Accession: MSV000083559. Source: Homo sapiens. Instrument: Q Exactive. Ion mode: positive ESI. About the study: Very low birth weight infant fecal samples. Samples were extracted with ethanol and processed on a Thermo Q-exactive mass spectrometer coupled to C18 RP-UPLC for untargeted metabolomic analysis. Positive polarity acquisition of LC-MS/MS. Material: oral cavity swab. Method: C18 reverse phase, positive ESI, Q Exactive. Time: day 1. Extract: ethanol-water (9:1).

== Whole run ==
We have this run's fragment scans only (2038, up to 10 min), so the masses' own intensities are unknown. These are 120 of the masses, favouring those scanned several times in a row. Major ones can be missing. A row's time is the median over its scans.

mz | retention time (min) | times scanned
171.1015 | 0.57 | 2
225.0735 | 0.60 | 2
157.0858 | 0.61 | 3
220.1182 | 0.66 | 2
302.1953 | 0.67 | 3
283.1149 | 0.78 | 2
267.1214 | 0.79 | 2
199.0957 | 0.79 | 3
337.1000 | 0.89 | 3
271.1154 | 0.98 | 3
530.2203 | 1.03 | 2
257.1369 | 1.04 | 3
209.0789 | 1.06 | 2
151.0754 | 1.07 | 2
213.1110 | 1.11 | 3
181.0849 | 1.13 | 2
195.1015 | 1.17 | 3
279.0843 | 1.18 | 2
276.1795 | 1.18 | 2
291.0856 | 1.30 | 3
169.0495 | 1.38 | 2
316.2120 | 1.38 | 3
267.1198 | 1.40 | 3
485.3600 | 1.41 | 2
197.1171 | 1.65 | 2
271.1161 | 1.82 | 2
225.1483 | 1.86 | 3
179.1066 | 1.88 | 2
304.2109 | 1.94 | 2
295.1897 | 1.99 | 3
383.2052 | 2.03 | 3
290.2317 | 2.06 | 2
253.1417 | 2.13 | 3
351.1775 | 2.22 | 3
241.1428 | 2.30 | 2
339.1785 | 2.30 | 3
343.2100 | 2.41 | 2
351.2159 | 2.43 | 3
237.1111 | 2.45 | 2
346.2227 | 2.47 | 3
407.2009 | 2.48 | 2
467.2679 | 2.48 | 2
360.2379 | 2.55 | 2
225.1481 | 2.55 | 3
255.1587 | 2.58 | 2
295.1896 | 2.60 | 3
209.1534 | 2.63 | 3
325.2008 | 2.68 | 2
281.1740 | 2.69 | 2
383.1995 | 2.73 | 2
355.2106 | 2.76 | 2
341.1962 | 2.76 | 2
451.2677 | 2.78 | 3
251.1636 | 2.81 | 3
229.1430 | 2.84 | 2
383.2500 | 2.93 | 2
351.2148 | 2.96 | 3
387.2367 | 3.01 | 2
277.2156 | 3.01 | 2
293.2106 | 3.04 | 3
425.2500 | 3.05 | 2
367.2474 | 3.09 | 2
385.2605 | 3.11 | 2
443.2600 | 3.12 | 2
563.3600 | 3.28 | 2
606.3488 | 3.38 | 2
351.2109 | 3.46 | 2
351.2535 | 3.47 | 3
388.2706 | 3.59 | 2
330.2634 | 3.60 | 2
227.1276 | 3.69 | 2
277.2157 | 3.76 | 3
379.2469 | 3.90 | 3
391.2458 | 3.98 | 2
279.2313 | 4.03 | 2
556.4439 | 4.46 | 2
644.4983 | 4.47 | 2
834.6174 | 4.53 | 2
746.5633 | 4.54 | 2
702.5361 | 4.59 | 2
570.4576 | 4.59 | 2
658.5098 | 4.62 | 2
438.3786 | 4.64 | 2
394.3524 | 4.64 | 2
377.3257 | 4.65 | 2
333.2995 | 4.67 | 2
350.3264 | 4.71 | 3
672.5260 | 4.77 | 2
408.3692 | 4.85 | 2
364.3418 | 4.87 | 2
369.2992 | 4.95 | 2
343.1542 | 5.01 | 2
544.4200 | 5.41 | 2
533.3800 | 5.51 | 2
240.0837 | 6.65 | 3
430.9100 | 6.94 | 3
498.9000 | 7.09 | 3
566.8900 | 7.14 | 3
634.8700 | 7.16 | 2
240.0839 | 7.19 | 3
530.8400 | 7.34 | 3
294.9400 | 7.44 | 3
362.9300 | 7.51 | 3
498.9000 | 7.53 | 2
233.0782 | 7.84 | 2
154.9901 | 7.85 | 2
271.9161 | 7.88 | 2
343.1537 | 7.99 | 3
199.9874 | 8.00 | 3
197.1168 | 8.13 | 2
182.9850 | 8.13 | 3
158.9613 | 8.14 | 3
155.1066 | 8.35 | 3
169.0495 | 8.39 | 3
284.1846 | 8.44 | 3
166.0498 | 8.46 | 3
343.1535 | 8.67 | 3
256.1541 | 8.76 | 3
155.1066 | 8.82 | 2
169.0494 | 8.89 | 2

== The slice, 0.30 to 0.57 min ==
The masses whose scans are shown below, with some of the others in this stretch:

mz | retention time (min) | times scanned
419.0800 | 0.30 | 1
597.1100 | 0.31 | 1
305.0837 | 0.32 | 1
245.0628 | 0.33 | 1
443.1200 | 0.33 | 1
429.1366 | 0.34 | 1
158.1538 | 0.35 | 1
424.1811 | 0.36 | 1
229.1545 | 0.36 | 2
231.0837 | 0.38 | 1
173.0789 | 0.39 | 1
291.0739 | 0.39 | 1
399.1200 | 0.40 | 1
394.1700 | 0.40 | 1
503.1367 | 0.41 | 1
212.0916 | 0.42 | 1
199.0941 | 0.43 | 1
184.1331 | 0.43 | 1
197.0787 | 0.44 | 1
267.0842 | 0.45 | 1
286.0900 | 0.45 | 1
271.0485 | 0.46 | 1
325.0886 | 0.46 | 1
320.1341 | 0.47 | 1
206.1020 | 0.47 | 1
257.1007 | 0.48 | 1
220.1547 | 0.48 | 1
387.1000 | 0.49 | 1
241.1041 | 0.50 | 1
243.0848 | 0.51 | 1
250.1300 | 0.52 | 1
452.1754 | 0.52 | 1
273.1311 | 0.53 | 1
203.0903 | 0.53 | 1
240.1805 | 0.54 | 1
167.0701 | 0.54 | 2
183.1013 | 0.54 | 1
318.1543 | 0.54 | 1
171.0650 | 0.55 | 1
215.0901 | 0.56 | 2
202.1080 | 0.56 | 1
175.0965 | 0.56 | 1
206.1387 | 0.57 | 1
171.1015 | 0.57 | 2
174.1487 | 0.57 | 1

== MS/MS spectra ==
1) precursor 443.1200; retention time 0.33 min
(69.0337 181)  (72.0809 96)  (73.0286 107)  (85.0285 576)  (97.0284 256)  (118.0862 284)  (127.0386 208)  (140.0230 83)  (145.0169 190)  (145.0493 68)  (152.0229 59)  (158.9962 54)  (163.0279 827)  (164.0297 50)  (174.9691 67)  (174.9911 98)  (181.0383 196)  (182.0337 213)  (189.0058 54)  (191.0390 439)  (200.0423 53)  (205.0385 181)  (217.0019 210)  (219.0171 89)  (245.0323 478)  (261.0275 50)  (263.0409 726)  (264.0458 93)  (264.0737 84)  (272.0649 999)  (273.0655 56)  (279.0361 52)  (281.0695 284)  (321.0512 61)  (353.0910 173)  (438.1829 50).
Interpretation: Fragments with one fitting formula: 118.0862 C5H12NO2+, 85.0285 C4H5O2+, 73.0286 C3H5O2+, 72.0809 C4H10N+, 69.0337 C4H5O+.

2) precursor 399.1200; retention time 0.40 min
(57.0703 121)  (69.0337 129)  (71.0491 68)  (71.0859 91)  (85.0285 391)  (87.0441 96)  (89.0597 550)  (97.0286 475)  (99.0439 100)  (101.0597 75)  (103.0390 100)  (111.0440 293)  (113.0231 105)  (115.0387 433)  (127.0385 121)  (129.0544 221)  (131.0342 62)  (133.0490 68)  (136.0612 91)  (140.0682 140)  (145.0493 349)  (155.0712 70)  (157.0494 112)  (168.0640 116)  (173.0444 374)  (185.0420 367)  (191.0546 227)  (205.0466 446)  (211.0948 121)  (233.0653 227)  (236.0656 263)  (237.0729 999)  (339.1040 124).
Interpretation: Fragments with one fitting formula: 155.0712 C8H11O3+, 115.0387 C5H7O3+, 113.0231 C5H5O3+, 103.0390 C4H7O3+, 97.0286 C5H5O2+, 89.0597 C4H9O2+, 87.0441 C4H7O2+, 85.0285 C4H5O2+, 71.0859 C5H11+, 69.0337 C4H5O+, 57.0703 C4H9+.

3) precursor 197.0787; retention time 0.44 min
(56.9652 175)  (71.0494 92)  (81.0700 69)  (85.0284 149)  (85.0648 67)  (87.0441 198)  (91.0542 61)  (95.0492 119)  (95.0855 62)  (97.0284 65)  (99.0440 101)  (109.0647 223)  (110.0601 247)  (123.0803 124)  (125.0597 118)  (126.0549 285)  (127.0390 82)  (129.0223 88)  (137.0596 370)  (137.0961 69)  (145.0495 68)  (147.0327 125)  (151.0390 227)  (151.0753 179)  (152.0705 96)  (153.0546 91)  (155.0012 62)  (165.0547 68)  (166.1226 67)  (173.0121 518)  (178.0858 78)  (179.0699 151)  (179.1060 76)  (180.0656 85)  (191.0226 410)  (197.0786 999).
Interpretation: Fragments with one fitting formula: 95.0855 C7H11+, 87.0441 C4H7O2+, 85.0284 C4H5O2+, 81.0700 C6H9+, 71.0494 C4H7O+.

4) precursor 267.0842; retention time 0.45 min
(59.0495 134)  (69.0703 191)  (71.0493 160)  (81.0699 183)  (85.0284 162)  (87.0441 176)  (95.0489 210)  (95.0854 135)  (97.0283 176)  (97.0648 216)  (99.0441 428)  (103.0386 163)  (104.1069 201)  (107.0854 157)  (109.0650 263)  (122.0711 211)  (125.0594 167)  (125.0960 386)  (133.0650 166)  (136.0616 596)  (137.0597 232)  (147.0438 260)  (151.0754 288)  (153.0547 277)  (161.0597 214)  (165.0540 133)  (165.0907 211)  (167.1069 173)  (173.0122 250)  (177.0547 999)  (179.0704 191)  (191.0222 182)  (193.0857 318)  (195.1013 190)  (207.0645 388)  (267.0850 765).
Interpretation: Precursor loses C2H4O2 to 207.0645. Fragments with one fitting formula: 122.0711 C6H8N3+, 109.0650 C7H9O+, 107.0854 C8H11+, 104.1069 C5H14NO+, 103.0386 C4H7O3+, 95.0854 C7H11+, 87.0441 C4H7O2+, 85.0284 C4H5O2+, 81.0699 C6H9+, 71.0493 C4H7O+, 69.0703 C5H9+, 59.0495 C3H7O+.

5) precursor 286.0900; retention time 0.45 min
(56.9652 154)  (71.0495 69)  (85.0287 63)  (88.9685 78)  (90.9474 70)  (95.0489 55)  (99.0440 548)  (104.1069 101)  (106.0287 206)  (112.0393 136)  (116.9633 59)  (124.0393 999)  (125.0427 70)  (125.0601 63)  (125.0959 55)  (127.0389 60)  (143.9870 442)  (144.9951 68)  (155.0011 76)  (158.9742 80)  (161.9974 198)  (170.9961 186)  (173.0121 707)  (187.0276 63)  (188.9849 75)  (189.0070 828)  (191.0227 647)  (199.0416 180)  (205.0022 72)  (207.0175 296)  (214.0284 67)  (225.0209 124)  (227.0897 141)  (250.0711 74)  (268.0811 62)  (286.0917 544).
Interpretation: Tentative composition C12H16NO7+. A better scan would help confirm this.

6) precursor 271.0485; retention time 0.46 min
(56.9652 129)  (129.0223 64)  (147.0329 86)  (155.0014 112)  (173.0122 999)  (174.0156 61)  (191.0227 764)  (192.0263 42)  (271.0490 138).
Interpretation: Likely metal adduct ion.

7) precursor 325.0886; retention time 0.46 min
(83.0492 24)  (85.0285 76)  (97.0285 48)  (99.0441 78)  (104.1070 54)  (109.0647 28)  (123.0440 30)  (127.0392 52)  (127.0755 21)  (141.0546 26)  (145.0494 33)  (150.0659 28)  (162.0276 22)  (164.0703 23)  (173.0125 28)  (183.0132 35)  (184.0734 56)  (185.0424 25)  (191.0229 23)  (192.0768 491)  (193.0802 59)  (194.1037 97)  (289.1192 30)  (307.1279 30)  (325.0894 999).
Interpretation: Tentative composition C13H18NaO8+.
Assigned peaks:
- 325.0894: C13H18NaO8+ (precursor)
- 185.0424: C6H10NaO5+
- 183.0132: C4H7O8+
- 145.0494: C6H9O4+
- 141.0546: C7H9O3+
- 127.0755: C7H11O2+
- 127.0392: C6H7O3+
- 123.0440: C7H7O2+
- 109.0647: C7H9O+
- 99.0441: C5H7O2+
- 97.0285: C5H5O2+
- 85.0285: C4H5O2+
- 83.0492: C5H7O+

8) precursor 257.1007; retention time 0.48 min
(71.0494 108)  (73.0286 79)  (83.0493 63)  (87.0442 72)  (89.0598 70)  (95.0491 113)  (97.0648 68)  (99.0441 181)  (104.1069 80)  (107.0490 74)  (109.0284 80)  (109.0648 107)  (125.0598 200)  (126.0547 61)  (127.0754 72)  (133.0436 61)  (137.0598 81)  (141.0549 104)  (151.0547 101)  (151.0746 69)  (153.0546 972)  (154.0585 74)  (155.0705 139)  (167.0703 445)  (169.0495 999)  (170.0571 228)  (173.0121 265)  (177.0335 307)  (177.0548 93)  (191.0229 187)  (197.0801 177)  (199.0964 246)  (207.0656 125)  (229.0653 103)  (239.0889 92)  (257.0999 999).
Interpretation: Candidate ion formulas, none certain: C12H17O6+, score 0.77. If right, neutral C12H16O6, [M+H]+. Assuming C12H17O6+: fragment formulas: 207.0656 C11H11O4+, 199.0964 C10H15O4+, 197.0801 C10H13O4+, 177.0548 C10H9O3+, 169.0495 C8H9O4+, 167.0703 C9H11O3+, 155.0705 C8H11O3+, 153.0546 C8H9O3+, 151.0746 C9H11O2+, 141.0549 C7H9O3+, 137.0598 C8H9O2+, 127.0754 C7H11O2+, 125.0598 C7H9O2+, 109.0648 C7H9O+, 109.0284 C6H5O2+, 107.0490 C7H7O+, 99.0441 C5H7O2+, 97.0648 C6H9O+, 95.0491 C6H7O+, 89.0598 C4H9O2+, 87.0442 C4H7O2+, 83.0493 C5H7O+, 73.0286 C3H5O2+, 71.0494 C4H7O+. Precursor loses C2H4O2 to 197.0801, C5H8O4 to 125.0598, C6H10O5 to 95.0491.

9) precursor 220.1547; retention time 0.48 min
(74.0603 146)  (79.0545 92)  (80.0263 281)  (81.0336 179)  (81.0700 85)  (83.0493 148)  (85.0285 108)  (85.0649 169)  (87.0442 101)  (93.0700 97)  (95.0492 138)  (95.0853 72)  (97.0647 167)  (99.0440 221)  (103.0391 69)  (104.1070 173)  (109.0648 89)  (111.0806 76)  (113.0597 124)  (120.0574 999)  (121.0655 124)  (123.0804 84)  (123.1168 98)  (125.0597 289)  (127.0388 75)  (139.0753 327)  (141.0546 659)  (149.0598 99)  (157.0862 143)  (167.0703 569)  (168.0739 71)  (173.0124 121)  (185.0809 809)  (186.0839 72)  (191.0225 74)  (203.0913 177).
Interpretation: Fragments with one fitting formula: 104.1070 C5H14NO+, 103.0391 C4H7O3+, 87.0442 C4H7O2+, 74.0603 C3H8NO+.

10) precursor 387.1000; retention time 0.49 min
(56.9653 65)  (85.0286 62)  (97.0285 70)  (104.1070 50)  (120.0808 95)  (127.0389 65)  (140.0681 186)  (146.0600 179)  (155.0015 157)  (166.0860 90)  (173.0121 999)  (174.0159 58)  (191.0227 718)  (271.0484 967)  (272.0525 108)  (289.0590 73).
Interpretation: Fragments with one fitting formula: 120.0808 C8H10N+, 104.1070 C5H14NO+, 85.0286 C4H5O2+.

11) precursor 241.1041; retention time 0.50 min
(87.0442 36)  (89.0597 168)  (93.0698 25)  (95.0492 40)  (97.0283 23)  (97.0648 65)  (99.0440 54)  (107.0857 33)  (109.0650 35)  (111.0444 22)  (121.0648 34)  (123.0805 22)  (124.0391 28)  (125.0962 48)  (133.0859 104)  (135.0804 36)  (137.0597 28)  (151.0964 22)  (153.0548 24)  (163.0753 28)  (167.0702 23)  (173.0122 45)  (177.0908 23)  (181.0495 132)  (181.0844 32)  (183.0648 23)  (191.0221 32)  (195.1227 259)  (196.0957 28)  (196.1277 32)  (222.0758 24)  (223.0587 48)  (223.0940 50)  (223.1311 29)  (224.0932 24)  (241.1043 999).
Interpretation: Tentative composition C10H18NaO5+. This ion alone may not settle the call.
Assigned peaks:
- 241.1043: C10H18NaO5+ (precursor)
- 223.0940: C10H16NaO4+ (loss of H2O)
- 181.0844: C8H14NaO3+ (loss of C2H4O2)
- 167.0702: C9H11O3+
- 163.0753: C10H11O2+
- 153.0548: C8H9O3+
- 151.0964: C6H15O4+ (loss of C4H3NaO)
- 137.0597: C8H9O2+
- 121.0648: C8H9O+
- 111.0444: C6H7O2+
- 109.0650: C7H9O+
- 107.0857: C8H11+
- 99.0440: C5H7O2+
- 97.0648: C6H9O+
- 97.0283: C5H5O2+
- 95.0492: C6H7O+
- 93.0698: C7H9+
- 89.0597: C4H9O2+
- 87.0442: C4H7O2+

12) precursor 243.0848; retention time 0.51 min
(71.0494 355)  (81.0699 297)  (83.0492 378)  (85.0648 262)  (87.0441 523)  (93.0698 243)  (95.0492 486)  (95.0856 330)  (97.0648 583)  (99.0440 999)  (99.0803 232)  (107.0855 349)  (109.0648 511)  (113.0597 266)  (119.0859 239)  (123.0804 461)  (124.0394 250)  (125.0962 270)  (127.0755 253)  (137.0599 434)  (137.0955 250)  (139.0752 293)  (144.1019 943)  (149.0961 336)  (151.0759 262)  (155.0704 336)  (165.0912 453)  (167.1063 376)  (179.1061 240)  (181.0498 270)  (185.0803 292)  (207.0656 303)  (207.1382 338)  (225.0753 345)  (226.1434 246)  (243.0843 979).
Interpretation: Tentative composition C9H16NaO6+. This ion alone may not settle the call.
Assigned peaks:
- 243.0843: C9H16NaO6+ (precursor)
- 185.0803: C9H13O4+
- 155.0704: C8H11O3+
- 151.0759: C9H11O2+
- 139.0752: C8H11O2+
- 137.0599: C8H9O2+
- 127.0755: C7H11O2+
- 113.0597: C6H9O2+
- 109.0648: C7H9O+
- 107.0855: C8H11+
- 99.0803: C6H11O+
- 99.0440: C5H7O2+
- 97.0648: C6H9O+
- 95.0856: C7H11+
- 95.0492: C6H7O+
- 93.0698: C7H9+
- 87.0441: C4H7O2+
- 85.0648: C5H9O+
- 83.0492: C5H7O+
- 81.0699: C6H9+
- 71.0494: C4H7O+

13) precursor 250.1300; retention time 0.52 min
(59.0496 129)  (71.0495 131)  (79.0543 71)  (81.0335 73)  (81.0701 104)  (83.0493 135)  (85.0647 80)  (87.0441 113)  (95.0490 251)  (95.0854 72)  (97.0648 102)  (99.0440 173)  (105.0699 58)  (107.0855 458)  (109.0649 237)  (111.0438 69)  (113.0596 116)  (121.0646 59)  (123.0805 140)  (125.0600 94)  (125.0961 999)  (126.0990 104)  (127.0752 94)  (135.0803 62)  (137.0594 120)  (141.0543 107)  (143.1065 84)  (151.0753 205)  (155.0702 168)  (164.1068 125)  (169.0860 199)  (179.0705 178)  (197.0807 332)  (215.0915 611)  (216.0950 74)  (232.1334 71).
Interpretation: Tentative composition C10H20NO6+.
Assigned peaks:
- 215.0915: C10H15O5+ (loss of H2O + NH3)
- 197.0807: C10H13O4+ (loss of 2 H2O + NH3)
- 179.0705: C10H11O3+
- 169.0860: C9H13O3+
- 155.0702: C8H11O3+
- 151.0753: C9H11O2+
- 143.1065: C8H15O2+
- 141.0543: C7H9O3+
- 137.0594: C8H9O2+
- 127.0752: C7H11O2+
- 125.0600: C7H9O2+
- 121.0646: C8H9O+
- 113.0596: C6H9O2+
- 111.0438: C6H7O2+
- 109.0649: C7H9O+
- 107.0855: C8H11+
- 105.0699: C8H9+
- 99.0440: C5H7O2+
- 97.0648: C6H9O+
- 95.0854: C7H11+
- 95.0490: C6H7O+
- 87.0441: C4H7O2+
- 85.0647: C5H9O+
- 83.0493: C5H7O+
- 81.0701: C6H9+
- 81.0335: C5H5O+
- 79.0543: C6H7+
- 71.0495: C4H7O+
- 59.0496: C3H7O+

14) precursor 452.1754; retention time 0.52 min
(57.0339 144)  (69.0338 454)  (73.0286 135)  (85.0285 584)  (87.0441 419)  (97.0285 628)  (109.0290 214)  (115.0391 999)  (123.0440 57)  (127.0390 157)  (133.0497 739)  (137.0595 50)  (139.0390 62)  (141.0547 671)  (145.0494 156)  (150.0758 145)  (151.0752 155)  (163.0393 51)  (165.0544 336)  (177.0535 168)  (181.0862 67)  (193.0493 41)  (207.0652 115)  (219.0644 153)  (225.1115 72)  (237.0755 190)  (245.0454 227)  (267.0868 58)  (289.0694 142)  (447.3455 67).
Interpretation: [M+NH4]+ of C18H26O12; a weak lead is COc1cc(OC2OC(COC3OCC(O)(CO)C3O)C(O)C(O)C2O)ccc1O or something close to it.
Assigned peaks:
- 289.0694: C15H13O6+
- 245.0454: C13H9O5+
- 237.0755: C12H13O5+
- 225.1115: C12H17O4+
- 219.0644: C12H11O4+
- 207.0652: C11H11O4+
- 193.0493: C10H9O4+
- 181.0862: C10H13O3+
- 165.0544: C9H9O3+
- 163.0393: C9H7O3+
- 151.0752: C9H11O2+
- 150.0758: C5H12NO4+
- 145.0494: C6H9O4+
- 141.0547: C7H9O3+
- 139.0390: C7H7O3+
- 137.0595: C8H9O2+
- 133.0497: C5H9O4+
- 127.0390: C6H7O3+
- 123.0440: C7H7O2+
- 115.0391: C5H7O3+
- 109.0290: C6H5O2+
- 97.0285: C5H5O2+
- 87.0441: C4H7O2+
- 85.0285: C4H5O2+
- 73.0286: C3H5O2+
- 69.0338: C4H5O+
- 57.0339: C3H5O+
Candidates for C18H26O12 [M+NH4]+, with the chance of each:
- COc1cc(OC2OC(COC3OCC(O)(CO)C3O)C(O)C(O)C2O)ccc1O: 0.32
- COc1cc(OC2OC(CO)C(O)C(O)C2OC2OCC(O)(CO)C2O)ccc1O: 0.05
- not listed: 0.63

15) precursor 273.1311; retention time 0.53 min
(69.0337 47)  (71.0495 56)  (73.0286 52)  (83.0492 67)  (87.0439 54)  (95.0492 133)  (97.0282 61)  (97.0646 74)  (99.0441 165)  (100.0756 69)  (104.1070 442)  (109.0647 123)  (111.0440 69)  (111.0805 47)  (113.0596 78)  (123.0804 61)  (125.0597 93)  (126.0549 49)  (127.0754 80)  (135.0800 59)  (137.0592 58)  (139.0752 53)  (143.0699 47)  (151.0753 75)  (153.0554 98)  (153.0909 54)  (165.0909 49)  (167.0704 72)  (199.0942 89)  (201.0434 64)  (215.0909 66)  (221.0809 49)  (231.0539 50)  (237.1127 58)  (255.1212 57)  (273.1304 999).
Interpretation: Tentative composition C11H22NaO6+. This ion alone may not settle the call.
Assigned peaks:
- 273.1304: C11H22NaO6+ (precursor)
- 255.1212: C11H20NaO5+ (loss of H2O)
- 199.0942: C8H16NaO4+ (loss of C3H6O2)
- 167.0704: C9H11O3+
- 165.0909: C10H13O2+
- 153.0909: C9H13O2+
- 153.0554: C8H9O3+
- 151.0753: C9H11O2+
- 143.0699: C7H11O3+
- 139.0752: C8H11O2+
- 137.0592: C8H9O2+
- 127.0754: C7H11O2+
- 125.0597: C7H9O2+
- 113.0596: C6H9O2+
- 111.0805: C7H11O+
- 111.0440: C6H7O2+
- 109.0647: C7H9O+
- 99.0441: C5H7O2+
- 97.0646: C6H9O+
- 97.0282: C5H5O2+
- 95.0492: C6H7O+
- 87.0439: C4H7O2+
- 83.0492: C5H7O+
- 73.0286: C3H5O2+
- 71.0495: C4H7O+
- 69.0337: C4H5O+

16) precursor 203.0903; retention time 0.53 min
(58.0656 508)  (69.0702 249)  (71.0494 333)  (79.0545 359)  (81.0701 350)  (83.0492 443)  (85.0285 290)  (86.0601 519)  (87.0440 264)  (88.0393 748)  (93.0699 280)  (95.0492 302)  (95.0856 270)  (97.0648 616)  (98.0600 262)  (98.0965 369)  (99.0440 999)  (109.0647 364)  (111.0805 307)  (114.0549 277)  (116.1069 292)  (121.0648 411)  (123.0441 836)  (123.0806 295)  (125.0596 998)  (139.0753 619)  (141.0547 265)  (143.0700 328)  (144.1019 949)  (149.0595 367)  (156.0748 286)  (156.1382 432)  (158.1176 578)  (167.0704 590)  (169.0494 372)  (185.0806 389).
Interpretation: The ion is C9H15O5+. A better scan would help confirm this.
Assigned peaks:
- 185.0806: C9H13O4+ (loss of H2O)
- 169.0494: C8H9O4+
- 167.0704: C9H11O3+ (loss of 2 H2O)
- 149.0595: C9H9O2+ (loss of 3 H2O)
- 143.0700: C7H11O3+ (loss of C2H4O2)
- 141.0547: C7H9O3+ (loss of C2H6O2)
- 139.0753: C8H11O2+ (loss of CH2O2 + H2O)
- 125.0596: C7H9O2+ (loss of C2H6O3)
- 123.0441: C7H7O2+
- 121.0648: C8H9O+
- 111.0805: C7H11O+ (loss of C2H4O4)
- 109.0647: C7H9O+ (loss of C2H6O4)
- 99.0440: C5H7O2+
- 97.0648: C6H9O+
- 95.0856: C7H11+
- 95.0492: C6H7O+
- 93.0699: C7H9+
- 87.0440: C4H7O2+
- 85.0285: C4H5O2+
- 83.0492: C5H7O+
- 81.0701: C6H9+
- 79.0545: C6H7+
- 71.0494: C4H7O+
- 69.0702: C5H9+

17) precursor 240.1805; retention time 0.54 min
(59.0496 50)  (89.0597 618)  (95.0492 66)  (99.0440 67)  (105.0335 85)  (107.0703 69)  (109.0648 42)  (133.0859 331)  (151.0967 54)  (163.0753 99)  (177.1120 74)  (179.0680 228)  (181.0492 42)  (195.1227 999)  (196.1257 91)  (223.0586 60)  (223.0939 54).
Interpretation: Tentatively 3,6,9,12-Tetraoxatetradecan-1-ol, CCOCCOCCOCCOCCO (C10H22O5, [M+NH4]+).
Assigned peaks:
- 195.1227: C8H19O5+ (loss of C2H7N)
- 177.1120: C8H17O4+
- 151.0967: C6H15O4+ (loss of C4H11NO)
- 109.0648: C7H9O+
- 107.0703: C4H11O3+
- 99.0440: C5H7O2+
- 95.0492: C6H7O+
- 89.0597: C4H9O2+
- 59.0496: C3H7O+
Candidates for C10H22O5 [M+NH4]+, with the chance of each:
- 3,6,9,12-Tetraoxatetradecan-1-ol, CCOCCOCCOCCOCCO: 0.69
- not listed: 0.31

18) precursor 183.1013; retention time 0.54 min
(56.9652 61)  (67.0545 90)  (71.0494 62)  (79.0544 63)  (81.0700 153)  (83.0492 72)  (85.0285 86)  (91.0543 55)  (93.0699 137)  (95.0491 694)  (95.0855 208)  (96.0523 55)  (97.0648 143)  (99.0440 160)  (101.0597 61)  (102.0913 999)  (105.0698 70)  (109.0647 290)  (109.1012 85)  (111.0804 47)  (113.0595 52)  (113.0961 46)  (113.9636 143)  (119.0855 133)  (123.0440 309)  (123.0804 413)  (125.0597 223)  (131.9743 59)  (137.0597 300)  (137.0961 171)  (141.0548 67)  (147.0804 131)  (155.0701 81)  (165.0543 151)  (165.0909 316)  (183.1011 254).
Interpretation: Ion C10H15O3+, likely [M+H]+ of C10H14O3; structure open.
Assigned peaks:
- 183.1011: C10H15O3+ (precursor)
- 165.0909: C10H13O2+ (loss of H2O)
- 155.0701: C8H11O3+ (loss of C2H4)
- 147.0804: C10H11O+ (loss of 2 H2O)
- 141.0548: C7H9O3+ (loss of C3H6)
- 137.0961: C9H13O+ (loss of CH2O2)
- 137.0597: C8H9O2+ (loss of C2H6O)
- 125.0597: C7H9O2+ (loss of C3H6O)
- 123.0440: C7H7O2+ (loss of C3H8O)
- 119.0855: C9H11+ (loss of CH2O2 + H2O)
- 113.0961: C7H13O+ (loss of C3H2O2)
- 113.0595: C6H9O2+ (loss of C4H6O)
- 111.0804: C7H11O+ (loss of C3H4O2)
- 109.1012: C8H13+ (loss of C2H2O3)
- 109.0647: C7H9O+ (loss of C3H6O2)
- 105.0698: C8H9+ (loss of C2H6O3)
- 101.0597: C5H9O2+ (loss of C5H6O)
- 99.0440: C5H7O2+ (loss of C5H8O)
- 97.0648: C6H9O+ (loss of C4H6O2)
- 95.0855: C7H11+ (loss of C3H4O3)
- 95.0491: C6H7O+ (loss of C4H8O2)
- 93.0699: C7H9+ (loss of C3H6O3)
- 91.0543: C7H7+ (loss of C3H8O3)
- 85.0285: C4H5O2+ (loss of C6H10O)
- 83.0492: C5H7O+
- 81.0700: C6H9+
- 79.0544: C6H7+
- 71.0494: C4H7O+
- 67.0545: C5H7+

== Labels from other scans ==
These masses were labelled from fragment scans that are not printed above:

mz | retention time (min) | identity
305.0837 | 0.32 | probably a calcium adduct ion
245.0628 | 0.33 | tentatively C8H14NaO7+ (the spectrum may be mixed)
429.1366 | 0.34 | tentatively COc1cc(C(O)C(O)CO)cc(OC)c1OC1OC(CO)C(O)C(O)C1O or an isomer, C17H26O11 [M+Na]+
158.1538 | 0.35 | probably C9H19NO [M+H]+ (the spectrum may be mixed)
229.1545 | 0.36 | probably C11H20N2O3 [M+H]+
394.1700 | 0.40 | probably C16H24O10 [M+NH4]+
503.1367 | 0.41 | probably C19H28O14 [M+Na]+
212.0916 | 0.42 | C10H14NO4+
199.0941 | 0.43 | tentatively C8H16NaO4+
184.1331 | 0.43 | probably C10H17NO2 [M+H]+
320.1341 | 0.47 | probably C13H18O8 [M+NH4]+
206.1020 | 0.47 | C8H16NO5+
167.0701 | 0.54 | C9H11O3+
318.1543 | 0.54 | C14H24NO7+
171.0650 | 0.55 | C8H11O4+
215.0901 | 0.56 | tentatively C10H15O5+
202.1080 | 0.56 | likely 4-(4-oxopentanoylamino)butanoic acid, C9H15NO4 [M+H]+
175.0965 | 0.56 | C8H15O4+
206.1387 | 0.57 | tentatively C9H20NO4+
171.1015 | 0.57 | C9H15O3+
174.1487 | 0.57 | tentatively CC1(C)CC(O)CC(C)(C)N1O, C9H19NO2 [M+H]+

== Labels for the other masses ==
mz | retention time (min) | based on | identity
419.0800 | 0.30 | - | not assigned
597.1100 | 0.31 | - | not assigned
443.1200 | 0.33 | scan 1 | not assigned
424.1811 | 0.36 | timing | probably [M+NH4]+ of the molecule that gives 429.1366 (C17H26O11)
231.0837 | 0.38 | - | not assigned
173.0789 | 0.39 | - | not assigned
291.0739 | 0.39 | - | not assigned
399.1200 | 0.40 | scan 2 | not assigned
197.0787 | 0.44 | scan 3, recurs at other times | not assigned (perhaps background, or a peak's tail)
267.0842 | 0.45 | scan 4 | not assigned
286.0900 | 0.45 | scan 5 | tentatively C12H16NO7+
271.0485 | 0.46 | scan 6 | probably a metal adduct ion
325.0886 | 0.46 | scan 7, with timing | probably [M+Na]+ of the molecule that gives 320.1341 (C13H18O8)
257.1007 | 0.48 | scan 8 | not assigned
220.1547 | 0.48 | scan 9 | not assigned
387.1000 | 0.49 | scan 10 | not assigned
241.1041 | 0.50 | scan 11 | tentatively C10H18NaO5+
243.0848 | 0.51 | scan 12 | tentatively C9H16NaO6+
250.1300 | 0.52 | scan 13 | tentatively C10H20NO6+
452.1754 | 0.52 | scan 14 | tentatively COc1cc(OC2OC(COC3OCC(O)(CO)C3O)C(O)C(O)C2O)ccc1O or an isomer, C18H26O12 [M+NH4]+
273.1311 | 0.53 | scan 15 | tentatively C11H22NaO6+
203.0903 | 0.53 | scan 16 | probably C9H15O5+
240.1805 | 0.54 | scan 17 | tentatively 3,6,9,12-Tetraoxatetradecan-1-ol, C10H22O5 [M+NH4]+, usually a lab contaminant
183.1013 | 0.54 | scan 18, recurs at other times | probably C10H14O3 [M+H]+ (perhaps background, or a peak's tail)

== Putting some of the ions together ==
- At 0.34 min, 2 masses probably come from one molecule, tentatively COc1cc(C(O)C(O)CO)cc(OC)c1OC1OC(CO)C(O)C(O)C1O or an isomer (C17H26O11): 429.1366 [M+Na]+ and 424.1811 [M+NH4]+.
- At 0.47 min, 2 masses probably come from one molecule, C13H18O8: 320.1341 [M+NH4]+ and 325.0886 [M+Na]+.